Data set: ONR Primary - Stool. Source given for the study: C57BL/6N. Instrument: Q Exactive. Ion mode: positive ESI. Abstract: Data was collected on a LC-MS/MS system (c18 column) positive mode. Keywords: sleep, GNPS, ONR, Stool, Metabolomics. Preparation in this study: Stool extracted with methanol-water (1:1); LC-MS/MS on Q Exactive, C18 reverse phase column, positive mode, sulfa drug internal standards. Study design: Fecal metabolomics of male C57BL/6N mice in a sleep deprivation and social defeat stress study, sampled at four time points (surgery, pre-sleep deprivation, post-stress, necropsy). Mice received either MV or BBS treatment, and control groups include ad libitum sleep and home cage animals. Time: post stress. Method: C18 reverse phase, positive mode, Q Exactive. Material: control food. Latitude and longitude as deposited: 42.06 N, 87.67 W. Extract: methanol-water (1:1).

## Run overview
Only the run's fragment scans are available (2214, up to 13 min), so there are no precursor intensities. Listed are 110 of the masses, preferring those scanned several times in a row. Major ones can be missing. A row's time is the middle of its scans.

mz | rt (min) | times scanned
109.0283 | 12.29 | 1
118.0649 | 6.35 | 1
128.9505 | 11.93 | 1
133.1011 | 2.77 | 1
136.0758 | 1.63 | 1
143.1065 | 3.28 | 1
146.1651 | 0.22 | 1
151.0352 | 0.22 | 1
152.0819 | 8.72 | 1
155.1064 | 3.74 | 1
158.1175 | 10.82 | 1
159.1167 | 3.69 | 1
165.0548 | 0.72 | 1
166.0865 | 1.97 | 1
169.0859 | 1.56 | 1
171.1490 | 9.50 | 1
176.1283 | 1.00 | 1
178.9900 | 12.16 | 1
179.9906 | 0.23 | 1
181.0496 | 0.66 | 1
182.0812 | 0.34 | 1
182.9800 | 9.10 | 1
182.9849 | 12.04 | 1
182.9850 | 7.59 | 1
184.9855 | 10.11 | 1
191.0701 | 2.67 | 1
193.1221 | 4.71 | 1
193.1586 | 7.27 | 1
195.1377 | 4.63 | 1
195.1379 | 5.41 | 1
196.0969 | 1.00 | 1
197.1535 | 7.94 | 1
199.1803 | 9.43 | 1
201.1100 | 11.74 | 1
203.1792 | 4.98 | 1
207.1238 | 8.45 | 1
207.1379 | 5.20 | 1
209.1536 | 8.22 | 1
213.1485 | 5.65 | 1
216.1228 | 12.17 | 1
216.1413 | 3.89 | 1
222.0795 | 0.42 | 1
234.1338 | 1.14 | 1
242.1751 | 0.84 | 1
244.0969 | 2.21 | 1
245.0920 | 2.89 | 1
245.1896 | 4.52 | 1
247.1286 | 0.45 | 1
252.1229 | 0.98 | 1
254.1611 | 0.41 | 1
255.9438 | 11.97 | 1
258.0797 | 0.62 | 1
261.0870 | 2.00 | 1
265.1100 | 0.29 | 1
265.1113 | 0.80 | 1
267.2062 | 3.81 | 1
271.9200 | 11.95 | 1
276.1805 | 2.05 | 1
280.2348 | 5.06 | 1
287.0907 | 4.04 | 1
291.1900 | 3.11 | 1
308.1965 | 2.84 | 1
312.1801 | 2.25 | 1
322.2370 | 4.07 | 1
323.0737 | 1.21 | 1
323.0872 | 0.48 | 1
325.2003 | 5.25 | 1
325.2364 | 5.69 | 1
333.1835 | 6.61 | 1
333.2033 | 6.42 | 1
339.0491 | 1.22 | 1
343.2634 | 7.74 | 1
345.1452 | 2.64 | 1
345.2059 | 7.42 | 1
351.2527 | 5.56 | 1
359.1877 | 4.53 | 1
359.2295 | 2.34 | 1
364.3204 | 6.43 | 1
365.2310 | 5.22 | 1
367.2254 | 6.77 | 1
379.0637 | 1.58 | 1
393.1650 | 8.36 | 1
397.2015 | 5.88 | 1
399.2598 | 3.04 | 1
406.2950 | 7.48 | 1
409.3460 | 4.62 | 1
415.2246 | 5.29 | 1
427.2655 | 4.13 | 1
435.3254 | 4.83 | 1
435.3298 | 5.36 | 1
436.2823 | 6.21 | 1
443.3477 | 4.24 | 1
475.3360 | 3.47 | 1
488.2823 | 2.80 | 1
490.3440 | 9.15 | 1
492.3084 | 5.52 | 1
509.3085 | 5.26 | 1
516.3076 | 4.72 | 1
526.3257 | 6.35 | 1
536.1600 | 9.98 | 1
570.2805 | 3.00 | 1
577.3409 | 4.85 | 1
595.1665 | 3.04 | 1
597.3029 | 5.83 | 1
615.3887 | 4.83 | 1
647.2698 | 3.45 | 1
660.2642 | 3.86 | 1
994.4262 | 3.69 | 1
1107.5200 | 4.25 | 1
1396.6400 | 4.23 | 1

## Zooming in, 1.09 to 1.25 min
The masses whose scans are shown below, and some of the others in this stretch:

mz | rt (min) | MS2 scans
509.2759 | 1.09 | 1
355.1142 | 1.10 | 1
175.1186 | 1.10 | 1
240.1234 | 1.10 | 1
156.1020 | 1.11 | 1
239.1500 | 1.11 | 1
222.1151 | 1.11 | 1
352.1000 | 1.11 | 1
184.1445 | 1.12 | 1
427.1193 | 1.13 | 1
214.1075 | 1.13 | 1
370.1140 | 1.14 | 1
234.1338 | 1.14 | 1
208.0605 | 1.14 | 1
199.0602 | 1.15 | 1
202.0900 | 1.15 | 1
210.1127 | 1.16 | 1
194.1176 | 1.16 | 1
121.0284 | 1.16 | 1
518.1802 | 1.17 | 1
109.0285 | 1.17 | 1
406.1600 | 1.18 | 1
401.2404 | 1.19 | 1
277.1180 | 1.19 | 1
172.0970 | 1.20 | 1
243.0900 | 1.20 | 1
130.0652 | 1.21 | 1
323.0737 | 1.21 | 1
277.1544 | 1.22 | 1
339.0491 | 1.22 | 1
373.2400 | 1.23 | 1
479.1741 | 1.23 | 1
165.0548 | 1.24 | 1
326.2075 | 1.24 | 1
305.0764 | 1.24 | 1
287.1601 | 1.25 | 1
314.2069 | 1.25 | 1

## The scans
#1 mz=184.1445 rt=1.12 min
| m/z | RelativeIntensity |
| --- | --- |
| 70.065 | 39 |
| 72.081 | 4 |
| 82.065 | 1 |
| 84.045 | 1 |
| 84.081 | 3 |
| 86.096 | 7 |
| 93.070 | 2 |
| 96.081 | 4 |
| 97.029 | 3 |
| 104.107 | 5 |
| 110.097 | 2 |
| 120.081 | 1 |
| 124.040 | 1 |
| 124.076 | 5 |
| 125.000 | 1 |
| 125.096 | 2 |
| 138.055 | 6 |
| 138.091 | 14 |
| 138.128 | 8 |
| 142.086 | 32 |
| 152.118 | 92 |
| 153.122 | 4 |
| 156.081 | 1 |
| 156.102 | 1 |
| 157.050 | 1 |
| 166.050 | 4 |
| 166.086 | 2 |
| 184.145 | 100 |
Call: Precursor loses CH4O to 152.118. Fragments with one fitting formula: 152.118 C8H14N3+, 138.128 C9H16N+, 138.091 C8H12NO+, 86.096 C5H12N+, 70.065 C4H8N+. No confident formula. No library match.

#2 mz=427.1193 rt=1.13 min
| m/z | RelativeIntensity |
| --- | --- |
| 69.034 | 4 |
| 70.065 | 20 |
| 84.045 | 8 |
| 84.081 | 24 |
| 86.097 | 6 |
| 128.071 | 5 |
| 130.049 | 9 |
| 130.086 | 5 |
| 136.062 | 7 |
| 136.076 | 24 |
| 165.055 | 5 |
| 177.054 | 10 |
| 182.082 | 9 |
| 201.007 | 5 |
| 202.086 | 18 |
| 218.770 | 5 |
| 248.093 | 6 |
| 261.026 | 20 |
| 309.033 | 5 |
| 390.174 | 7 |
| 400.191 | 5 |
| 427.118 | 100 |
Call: Fragments with one fitting formula: 136.076 C8H10NO+, 130.049 C5H8NO3+, 84.081 C5H10N+, 84.045 C4H6NO+, 70.065 C4H8N+. Ranked ion formulas (unconfirmed): C14H23N2O13+ 0.52. The first would be C14H22N2O13 as [M+H]+. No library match.

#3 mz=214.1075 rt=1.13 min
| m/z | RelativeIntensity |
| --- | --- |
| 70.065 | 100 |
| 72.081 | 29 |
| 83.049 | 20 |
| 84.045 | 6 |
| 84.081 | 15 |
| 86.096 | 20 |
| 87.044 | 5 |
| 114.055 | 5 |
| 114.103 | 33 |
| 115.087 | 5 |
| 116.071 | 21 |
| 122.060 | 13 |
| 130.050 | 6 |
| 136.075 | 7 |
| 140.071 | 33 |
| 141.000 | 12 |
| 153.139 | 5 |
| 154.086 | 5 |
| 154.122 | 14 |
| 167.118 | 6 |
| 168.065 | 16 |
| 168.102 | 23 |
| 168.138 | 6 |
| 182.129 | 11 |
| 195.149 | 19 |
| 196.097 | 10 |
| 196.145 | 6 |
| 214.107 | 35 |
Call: Likely formula C10H15NO4 ([M+H]+, ion C10H16NO4+). Estimated probability 0.98.

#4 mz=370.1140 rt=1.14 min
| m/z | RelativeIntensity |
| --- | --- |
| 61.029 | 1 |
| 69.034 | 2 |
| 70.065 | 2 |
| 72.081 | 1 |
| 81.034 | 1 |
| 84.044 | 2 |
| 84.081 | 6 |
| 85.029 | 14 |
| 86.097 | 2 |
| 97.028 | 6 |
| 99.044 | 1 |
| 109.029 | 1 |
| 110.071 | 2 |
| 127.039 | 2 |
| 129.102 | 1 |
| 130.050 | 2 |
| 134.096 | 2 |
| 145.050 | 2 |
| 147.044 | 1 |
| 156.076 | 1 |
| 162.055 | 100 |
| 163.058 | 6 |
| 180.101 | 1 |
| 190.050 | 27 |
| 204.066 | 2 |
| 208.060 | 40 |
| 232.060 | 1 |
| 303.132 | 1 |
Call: Likely formula C16H19NO9 ([M+H]+, ion C16H20NO9+). Estimated probability 0.98.
Candidates for C16H19NO9 [M+H]+, with the chance of each:
- 7-hydroxy-2-oxindole-3-acetic acid beta-glucoside, O=C(O)CC1C(=O)Nc2c(OC3OC(CO)C(O)C(O)C3O)cccc21, p=15%
- other, p=85%

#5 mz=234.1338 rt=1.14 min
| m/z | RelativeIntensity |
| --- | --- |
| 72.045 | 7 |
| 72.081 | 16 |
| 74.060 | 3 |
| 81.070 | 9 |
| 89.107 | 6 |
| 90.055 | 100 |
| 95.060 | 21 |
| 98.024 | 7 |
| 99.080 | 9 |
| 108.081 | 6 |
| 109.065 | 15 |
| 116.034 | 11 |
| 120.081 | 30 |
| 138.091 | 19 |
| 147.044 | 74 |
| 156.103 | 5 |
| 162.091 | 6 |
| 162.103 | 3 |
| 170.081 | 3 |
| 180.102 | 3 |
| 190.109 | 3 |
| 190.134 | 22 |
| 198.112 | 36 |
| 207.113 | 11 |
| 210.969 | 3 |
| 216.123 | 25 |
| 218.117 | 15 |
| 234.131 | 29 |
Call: Likely formula C10H19NO5 ([M+H]+, ion C10H20NO5+). Estimated probability 0.95.
Candidates for C10H19NO5 [M+H]+, with the chance of each:
- CC(O)C(C)(C)C(O)C(=O)NCCC(=O)O, p=48%
- other, p=52%

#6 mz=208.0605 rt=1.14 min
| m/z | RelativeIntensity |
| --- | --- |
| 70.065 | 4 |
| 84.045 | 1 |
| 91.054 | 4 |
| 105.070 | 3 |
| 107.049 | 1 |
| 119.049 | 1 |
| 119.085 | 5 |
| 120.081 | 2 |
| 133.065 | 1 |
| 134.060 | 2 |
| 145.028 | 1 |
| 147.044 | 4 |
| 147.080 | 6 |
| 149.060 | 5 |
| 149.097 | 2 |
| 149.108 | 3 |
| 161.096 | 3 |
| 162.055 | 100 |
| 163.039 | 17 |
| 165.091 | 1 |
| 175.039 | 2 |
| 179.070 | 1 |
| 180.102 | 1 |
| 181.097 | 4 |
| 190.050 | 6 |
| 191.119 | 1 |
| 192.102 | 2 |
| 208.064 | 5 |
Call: The ion is C10H10NO4+. May be an in-source fragment. Estimated probability 0.99.

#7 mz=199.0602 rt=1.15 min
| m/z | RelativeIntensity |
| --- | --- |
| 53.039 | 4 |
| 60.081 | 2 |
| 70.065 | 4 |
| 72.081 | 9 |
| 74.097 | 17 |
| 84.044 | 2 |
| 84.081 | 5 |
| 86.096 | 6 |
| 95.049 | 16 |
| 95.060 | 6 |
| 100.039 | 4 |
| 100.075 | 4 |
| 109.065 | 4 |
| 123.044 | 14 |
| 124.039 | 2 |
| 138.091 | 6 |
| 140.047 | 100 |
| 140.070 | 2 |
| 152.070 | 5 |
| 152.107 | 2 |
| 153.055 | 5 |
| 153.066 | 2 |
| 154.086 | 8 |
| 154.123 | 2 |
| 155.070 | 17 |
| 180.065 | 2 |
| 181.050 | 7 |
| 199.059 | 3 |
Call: Precursor loses CO2 to 155.070. [M+H]+ of C9H10O5; best candidate, uncertain: Syringic acid, COc1cc(C(=O)O)cc(OC)c1O. Estimated probability 0.55.
Candidates for C9H10O5 [M+H]+, with the chance of each:
- Syringic acid, COc1cc(C(=O)O)cc(OC)c1O, p=55%
- 3-Hydroxy-4,5-dimethoxybenzoic acid, COc1cc(C(=O)O)cc(O)c1OC, p=5%
- other, p=40%

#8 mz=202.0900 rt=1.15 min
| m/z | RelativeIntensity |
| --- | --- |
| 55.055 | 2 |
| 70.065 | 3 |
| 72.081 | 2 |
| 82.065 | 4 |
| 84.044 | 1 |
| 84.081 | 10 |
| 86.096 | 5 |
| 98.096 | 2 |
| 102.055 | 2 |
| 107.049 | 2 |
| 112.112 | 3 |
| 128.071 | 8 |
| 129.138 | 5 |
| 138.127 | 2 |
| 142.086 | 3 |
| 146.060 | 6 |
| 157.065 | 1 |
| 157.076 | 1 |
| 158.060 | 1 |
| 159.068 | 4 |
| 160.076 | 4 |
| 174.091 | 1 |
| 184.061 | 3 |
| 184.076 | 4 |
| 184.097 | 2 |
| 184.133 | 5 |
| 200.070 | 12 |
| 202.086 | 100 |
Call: Fragments with one fitting formula: 142.086 C7H12NO2+, 128.071 C6H10NO2+, 86.096 C5H12N+, 84.081 C5H10N+, 82.065 C5H8N+. No confident formula. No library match.

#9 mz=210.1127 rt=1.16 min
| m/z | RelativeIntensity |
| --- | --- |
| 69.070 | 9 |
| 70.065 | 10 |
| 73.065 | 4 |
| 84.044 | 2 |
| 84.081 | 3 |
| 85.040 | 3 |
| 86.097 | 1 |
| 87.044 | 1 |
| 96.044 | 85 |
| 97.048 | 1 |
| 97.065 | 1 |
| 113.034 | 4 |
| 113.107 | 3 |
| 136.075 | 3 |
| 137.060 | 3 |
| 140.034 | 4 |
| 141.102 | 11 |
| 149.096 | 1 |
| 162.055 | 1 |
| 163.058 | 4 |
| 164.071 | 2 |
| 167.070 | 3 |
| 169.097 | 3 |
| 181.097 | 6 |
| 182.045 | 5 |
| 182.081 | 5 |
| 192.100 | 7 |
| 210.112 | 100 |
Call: Likely formula C11H15NO3 ([M+H]+, ion C11H16NO3+). Estimated probability 0.82.

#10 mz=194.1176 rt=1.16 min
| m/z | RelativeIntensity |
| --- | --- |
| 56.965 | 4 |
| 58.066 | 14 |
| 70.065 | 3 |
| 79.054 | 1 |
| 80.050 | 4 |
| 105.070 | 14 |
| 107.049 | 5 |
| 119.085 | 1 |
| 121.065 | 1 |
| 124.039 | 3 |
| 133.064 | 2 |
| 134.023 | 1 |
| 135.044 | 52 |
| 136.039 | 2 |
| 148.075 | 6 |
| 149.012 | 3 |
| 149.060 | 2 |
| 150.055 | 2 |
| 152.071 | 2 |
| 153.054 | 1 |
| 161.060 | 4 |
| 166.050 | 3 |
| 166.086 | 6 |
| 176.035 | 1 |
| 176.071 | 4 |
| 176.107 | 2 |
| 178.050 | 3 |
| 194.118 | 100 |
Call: The ion is C11H16NO2+. Estimated probability 1.00.
Candidates for C11H15NO2 [M+H]+, with the chance of each:
- 3,4-Methylenedioxy-N-methylamphetamine (MDMA), CNC(C)Cc1ccc2c(c1)OCO2, p=15%
- other, p=85%

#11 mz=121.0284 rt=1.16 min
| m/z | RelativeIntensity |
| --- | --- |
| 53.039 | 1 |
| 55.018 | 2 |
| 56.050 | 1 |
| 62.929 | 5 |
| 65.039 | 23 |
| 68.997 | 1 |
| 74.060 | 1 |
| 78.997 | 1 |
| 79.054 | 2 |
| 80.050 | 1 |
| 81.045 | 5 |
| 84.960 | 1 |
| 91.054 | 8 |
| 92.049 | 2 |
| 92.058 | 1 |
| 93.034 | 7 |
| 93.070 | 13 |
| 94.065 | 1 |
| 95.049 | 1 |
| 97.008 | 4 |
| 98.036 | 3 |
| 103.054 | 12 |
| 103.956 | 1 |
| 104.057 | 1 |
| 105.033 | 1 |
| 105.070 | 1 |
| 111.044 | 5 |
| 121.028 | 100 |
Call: Precursor loses CO to 93.034. The ion is C7H5O2+.

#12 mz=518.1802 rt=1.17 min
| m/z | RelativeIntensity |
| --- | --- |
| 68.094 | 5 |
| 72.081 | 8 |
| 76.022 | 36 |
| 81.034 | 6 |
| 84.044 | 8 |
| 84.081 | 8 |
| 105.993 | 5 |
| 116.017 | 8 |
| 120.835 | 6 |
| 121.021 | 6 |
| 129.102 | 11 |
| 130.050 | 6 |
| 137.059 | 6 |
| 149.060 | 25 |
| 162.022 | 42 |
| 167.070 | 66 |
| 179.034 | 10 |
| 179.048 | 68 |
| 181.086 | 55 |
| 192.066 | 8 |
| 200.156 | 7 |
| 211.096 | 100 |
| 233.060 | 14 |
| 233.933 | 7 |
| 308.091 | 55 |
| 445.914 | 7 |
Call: Likely formula C21H31N3O10S ([M+H]+, ion C21H32N3O10S+). Estimated probability 0.86.
Candidates for C21H31N3O10S [M+H]+, with the chance of each:
- COc1cc(C(CCO)SCC(NC(=O)CCC(N)C(=O)O)C(=O)NCC(=O)O)cc(OC)c1O (in silico), p=22%
- other, p=78%

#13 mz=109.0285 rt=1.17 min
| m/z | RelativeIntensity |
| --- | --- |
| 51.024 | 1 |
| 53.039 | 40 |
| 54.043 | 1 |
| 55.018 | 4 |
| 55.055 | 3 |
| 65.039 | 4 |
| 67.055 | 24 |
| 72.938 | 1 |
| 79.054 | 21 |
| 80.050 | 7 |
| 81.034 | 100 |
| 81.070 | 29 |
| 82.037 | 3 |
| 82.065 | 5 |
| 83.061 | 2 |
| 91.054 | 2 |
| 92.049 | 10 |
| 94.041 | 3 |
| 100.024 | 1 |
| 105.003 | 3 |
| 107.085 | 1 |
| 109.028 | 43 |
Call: Precursor loses CO to 81.034. [M+H-H2O]+ of C6H6O3; a weak lead is 5-Hydroxymethyl-2-furancarboxaldehyde, O=Cc1ccc(CO)o1 or something close to it. Estimated probability 0.52.
Candidates, with the chance of each:
- 5-Hydroxymethyl-2-furancarboxaldehyde, O=Cc1ccc(CO)o1 as [M+H-H2O]+, p=26%
- 1,4-benzoquinone, O=C1C=CC(=O)C=C1 as [M+H]+, p=4%
- other, p=70%

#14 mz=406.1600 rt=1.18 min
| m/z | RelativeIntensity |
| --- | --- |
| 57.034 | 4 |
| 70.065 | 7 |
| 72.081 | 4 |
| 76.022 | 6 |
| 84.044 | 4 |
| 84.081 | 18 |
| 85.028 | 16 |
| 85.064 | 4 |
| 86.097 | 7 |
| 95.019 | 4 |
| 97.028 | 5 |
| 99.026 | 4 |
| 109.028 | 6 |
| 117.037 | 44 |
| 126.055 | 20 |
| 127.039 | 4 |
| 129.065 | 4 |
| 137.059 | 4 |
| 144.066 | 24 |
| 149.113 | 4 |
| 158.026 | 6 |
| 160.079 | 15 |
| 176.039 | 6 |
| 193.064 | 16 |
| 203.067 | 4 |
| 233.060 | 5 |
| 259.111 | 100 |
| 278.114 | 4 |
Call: Fragments with one fitting formula: 144.066 C6H10NO3+, 126.055 C6H8NO2+, 86.097 C5H12N+, 85.028 C4H5O2+, 84.081 C5H10N+. No confident formula. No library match.

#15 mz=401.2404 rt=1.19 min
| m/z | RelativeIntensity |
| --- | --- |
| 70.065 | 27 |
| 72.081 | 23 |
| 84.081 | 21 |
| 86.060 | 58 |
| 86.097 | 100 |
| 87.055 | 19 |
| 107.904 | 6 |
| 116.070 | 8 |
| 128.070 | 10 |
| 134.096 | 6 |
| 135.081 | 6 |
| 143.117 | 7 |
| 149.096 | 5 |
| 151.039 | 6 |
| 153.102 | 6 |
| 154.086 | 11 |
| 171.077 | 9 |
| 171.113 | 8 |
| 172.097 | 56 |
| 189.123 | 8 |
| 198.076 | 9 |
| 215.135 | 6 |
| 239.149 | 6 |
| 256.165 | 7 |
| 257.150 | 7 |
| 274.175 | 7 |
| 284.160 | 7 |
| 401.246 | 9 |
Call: Fragments with one fitting formula: 172.097 C8H14NO3+, 86.097 C5H12N+, 86.060 C4H8NO+, 72.081 C4H10N+, 70.065 C4H8N+. No confident formula. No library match.

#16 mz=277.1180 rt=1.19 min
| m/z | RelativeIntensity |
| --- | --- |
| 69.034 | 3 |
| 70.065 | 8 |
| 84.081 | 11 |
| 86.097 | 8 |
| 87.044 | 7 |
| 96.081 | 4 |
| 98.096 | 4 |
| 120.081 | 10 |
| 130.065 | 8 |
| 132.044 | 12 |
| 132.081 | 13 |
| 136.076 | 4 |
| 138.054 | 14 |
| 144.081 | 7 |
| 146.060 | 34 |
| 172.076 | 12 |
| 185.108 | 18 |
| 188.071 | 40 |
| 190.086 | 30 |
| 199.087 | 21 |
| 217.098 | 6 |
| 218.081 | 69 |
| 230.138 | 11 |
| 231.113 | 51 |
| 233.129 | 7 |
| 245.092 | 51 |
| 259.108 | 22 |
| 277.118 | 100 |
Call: Likely formula C14H16N2O4 ([M+H]+, ion C14H17N2O4+). Estimated probability 0.97.

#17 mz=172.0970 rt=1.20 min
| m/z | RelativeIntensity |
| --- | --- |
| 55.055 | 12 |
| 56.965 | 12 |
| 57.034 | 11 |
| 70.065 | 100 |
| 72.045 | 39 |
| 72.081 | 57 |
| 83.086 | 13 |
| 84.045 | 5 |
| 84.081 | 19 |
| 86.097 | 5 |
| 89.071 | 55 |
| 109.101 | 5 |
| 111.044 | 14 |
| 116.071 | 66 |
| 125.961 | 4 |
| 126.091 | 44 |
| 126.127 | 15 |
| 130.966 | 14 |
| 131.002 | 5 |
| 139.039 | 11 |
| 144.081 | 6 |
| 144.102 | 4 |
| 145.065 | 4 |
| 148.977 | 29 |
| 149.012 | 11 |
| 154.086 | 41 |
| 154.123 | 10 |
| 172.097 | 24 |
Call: The ion is C8H14NO3+. Estimated probability 1.00.

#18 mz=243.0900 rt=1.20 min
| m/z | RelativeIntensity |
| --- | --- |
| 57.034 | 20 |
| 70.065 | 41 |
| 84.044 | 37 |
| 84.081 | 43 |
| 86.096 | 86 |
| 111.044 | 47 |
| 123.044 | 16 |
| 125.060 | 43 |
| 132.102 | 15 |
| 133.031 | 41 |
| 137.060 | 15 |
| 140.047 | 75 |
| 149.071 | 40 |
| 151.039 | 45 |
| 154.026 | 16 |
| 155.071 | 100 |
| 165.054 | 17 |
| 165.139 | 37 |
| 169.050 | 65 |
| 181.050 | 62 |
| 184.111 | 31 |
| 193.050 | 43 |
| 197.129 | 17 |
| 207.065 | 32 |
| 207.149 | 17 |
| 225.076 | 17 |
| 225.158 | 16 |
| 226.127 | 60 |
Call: Fragments with one fitting formula: 125.060 C7H9O2+, 111.044 C6H7O2+, 86.096 C5H12N+, 84.081 C5H10N+, 70.065 C4H8N+. No confident formula. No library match.

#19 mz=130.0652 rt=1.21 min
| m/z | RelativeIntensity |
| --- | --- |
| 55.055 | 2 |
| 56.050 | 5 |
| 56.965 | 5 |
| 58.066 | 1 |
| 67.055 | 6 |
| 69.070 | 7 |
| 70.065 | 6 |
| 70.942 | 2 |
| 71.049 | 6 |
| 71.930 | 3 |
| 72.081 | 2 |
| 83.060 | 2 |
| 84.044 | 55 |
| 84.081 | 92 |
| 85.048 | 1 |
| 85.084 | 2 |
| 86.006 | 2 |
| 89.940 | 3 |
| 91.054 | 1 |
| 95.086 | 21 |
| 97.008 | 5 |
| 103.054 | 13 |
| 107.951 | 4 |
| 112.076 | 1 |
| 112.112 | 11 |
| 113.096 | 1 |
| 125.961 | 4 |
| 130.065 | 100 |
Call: Precursor loses HCN to 103.054. Tentative composition C9H8N+. The call may need more than this one scan. Some main peaks are unassigned, so the spectrum may be mixed.

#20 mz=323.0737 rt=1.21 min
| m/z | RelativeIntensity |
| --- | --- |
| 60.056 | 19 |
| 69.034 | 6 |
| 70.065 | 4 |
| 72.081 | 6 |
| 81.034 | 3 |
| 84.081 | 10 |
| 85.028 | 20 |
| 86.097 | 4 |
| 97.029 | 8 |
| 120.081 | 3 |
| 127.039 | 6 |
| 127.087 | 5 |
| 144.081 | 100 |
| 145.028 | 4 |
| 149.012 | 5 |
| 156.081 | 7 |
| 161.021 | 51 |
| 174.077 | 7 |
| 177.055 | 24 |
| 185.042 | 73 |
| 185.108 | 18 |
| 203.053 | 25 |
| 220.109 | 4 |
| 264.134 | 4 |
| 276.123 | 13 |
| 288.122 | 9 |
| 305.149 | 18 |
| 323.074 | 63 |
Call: Precursor loses C6H10O5 to 161.021. Fragments with one fitting formula: 144.081 C10H10N+, 97.029 C5H5O2+, 85.028 C4H5O2+, 84.081 C5H10N+, 69.034 C4H5O+. No confident formula. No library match.

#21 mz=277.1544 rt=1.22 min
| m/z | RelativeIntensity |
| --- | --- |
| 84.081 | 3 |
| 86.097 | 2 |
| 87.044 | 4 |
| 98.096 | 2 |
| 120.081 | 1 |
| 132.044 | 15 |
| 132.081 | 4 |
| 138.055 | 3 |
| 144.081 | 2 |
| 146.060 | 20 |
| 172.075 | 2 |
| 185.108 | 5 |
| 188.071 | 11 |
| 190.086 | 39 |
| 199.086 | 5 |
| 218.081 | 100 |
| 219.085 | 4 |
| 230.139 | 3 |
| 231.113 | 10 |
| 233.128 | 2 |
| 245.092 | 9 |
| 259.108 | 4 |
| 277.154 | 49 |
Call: Precursor loses C2H6O to 231.113, C3H9N to 218.081. Tentative composition C15H21N2O3+. Estimated probability 0.81.
Candidates for C15H21N2O3 [M]+, with the chance of each:
- C[N+](C)(C)CCOC(=O)CC1C(=O)Nc2ccccc21 (in silico), p=13%
- other, p=87%

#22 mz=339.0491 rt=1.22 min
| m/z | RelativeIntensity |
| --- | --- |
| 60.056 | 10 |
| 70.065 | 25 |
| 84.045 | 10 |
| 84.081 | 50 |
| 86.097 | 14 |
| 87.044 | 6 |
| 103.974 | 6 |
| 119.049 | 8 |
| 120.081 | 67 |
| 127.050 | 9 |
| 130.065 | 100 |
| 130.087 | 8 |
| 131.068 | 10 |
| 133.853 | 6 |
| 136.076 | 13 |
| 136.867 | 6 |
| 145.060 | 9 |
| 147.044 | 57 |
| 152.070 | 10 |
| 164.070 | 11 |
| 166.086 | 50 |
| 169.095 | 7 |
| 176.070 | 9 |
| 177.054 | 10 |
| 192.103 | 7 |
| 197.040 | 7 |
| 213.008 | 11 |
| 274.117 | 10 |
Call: Fragments with one fitting formula: 130.065 C9H8N+, 120.081 C8H10N+, 86.097 C5H12N+, 84.081 C5H10N+, 70.065 C4H8N+. No confident formula. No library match.

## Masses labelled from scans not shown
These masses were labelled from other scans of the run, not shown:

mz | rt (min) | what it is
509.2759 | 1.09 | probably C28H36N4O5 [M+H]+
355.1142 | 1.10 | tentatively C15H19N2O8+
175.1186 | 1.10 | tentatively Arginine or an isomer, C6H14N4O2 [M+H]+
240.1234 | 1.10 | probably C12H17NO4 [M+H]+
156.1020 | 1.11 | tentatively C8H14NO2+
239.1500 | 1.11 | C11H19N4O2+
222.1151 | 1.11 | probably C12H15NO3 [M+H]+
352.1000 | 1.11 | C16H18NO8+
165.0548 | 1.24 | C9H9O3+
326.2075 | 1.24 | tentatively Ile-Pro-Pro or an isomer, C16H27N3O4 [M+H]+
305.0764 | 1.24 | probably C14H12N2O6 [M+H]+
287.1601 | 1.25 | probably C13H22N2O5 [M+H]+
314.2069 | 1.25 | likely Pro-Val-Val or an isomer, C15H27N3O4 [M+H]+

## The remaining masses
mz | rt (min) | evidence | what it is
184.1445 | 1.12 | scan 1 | no label
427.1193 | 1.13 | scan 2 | no label
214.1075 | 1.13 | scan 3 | probably C10H15NO4 [M+H]+
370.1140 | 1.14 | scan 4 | probably C16H19NO9 [M+H]+
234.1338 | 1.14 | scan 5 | probably C10H19NO5 [M+H]+
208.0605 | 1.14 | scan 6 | C10H10NO4+
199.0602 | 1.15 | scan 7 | tentatively Syringic acid, C9H10O5 [M+H]+
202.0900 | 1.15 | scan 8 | no label
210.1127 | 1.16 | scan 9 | probably C11H15NO3 [M+H]+
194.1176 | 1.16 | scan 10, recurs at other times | C11H16NO2+ (perhaps background, or a peak's tail)
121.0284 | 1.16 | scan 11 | probably C7H5O2+
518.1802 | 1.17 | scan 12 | probably C21H31N3O10S [M+H]+
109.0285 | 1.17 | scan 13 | tentatively 5-Hydroxymethyl-2-furancarboxaldehyde or an isomer, C6H6O3 [M+H-H2O]+
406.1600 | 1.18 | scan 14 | no label
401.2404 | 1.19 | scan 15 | no label
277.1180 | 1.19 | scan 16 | probably C14H16N2O4 [M+H]+
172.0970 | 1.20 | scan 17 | C8H14NO3+
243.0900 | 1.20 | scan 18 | no label
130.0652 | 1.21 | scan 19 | tentatively C9H8N+ (the spectrum may be mixed)
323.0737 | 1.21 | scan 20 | no label
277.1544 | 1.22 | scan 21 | tentatively C15H21N2O3+
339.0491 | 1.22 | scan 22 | no label
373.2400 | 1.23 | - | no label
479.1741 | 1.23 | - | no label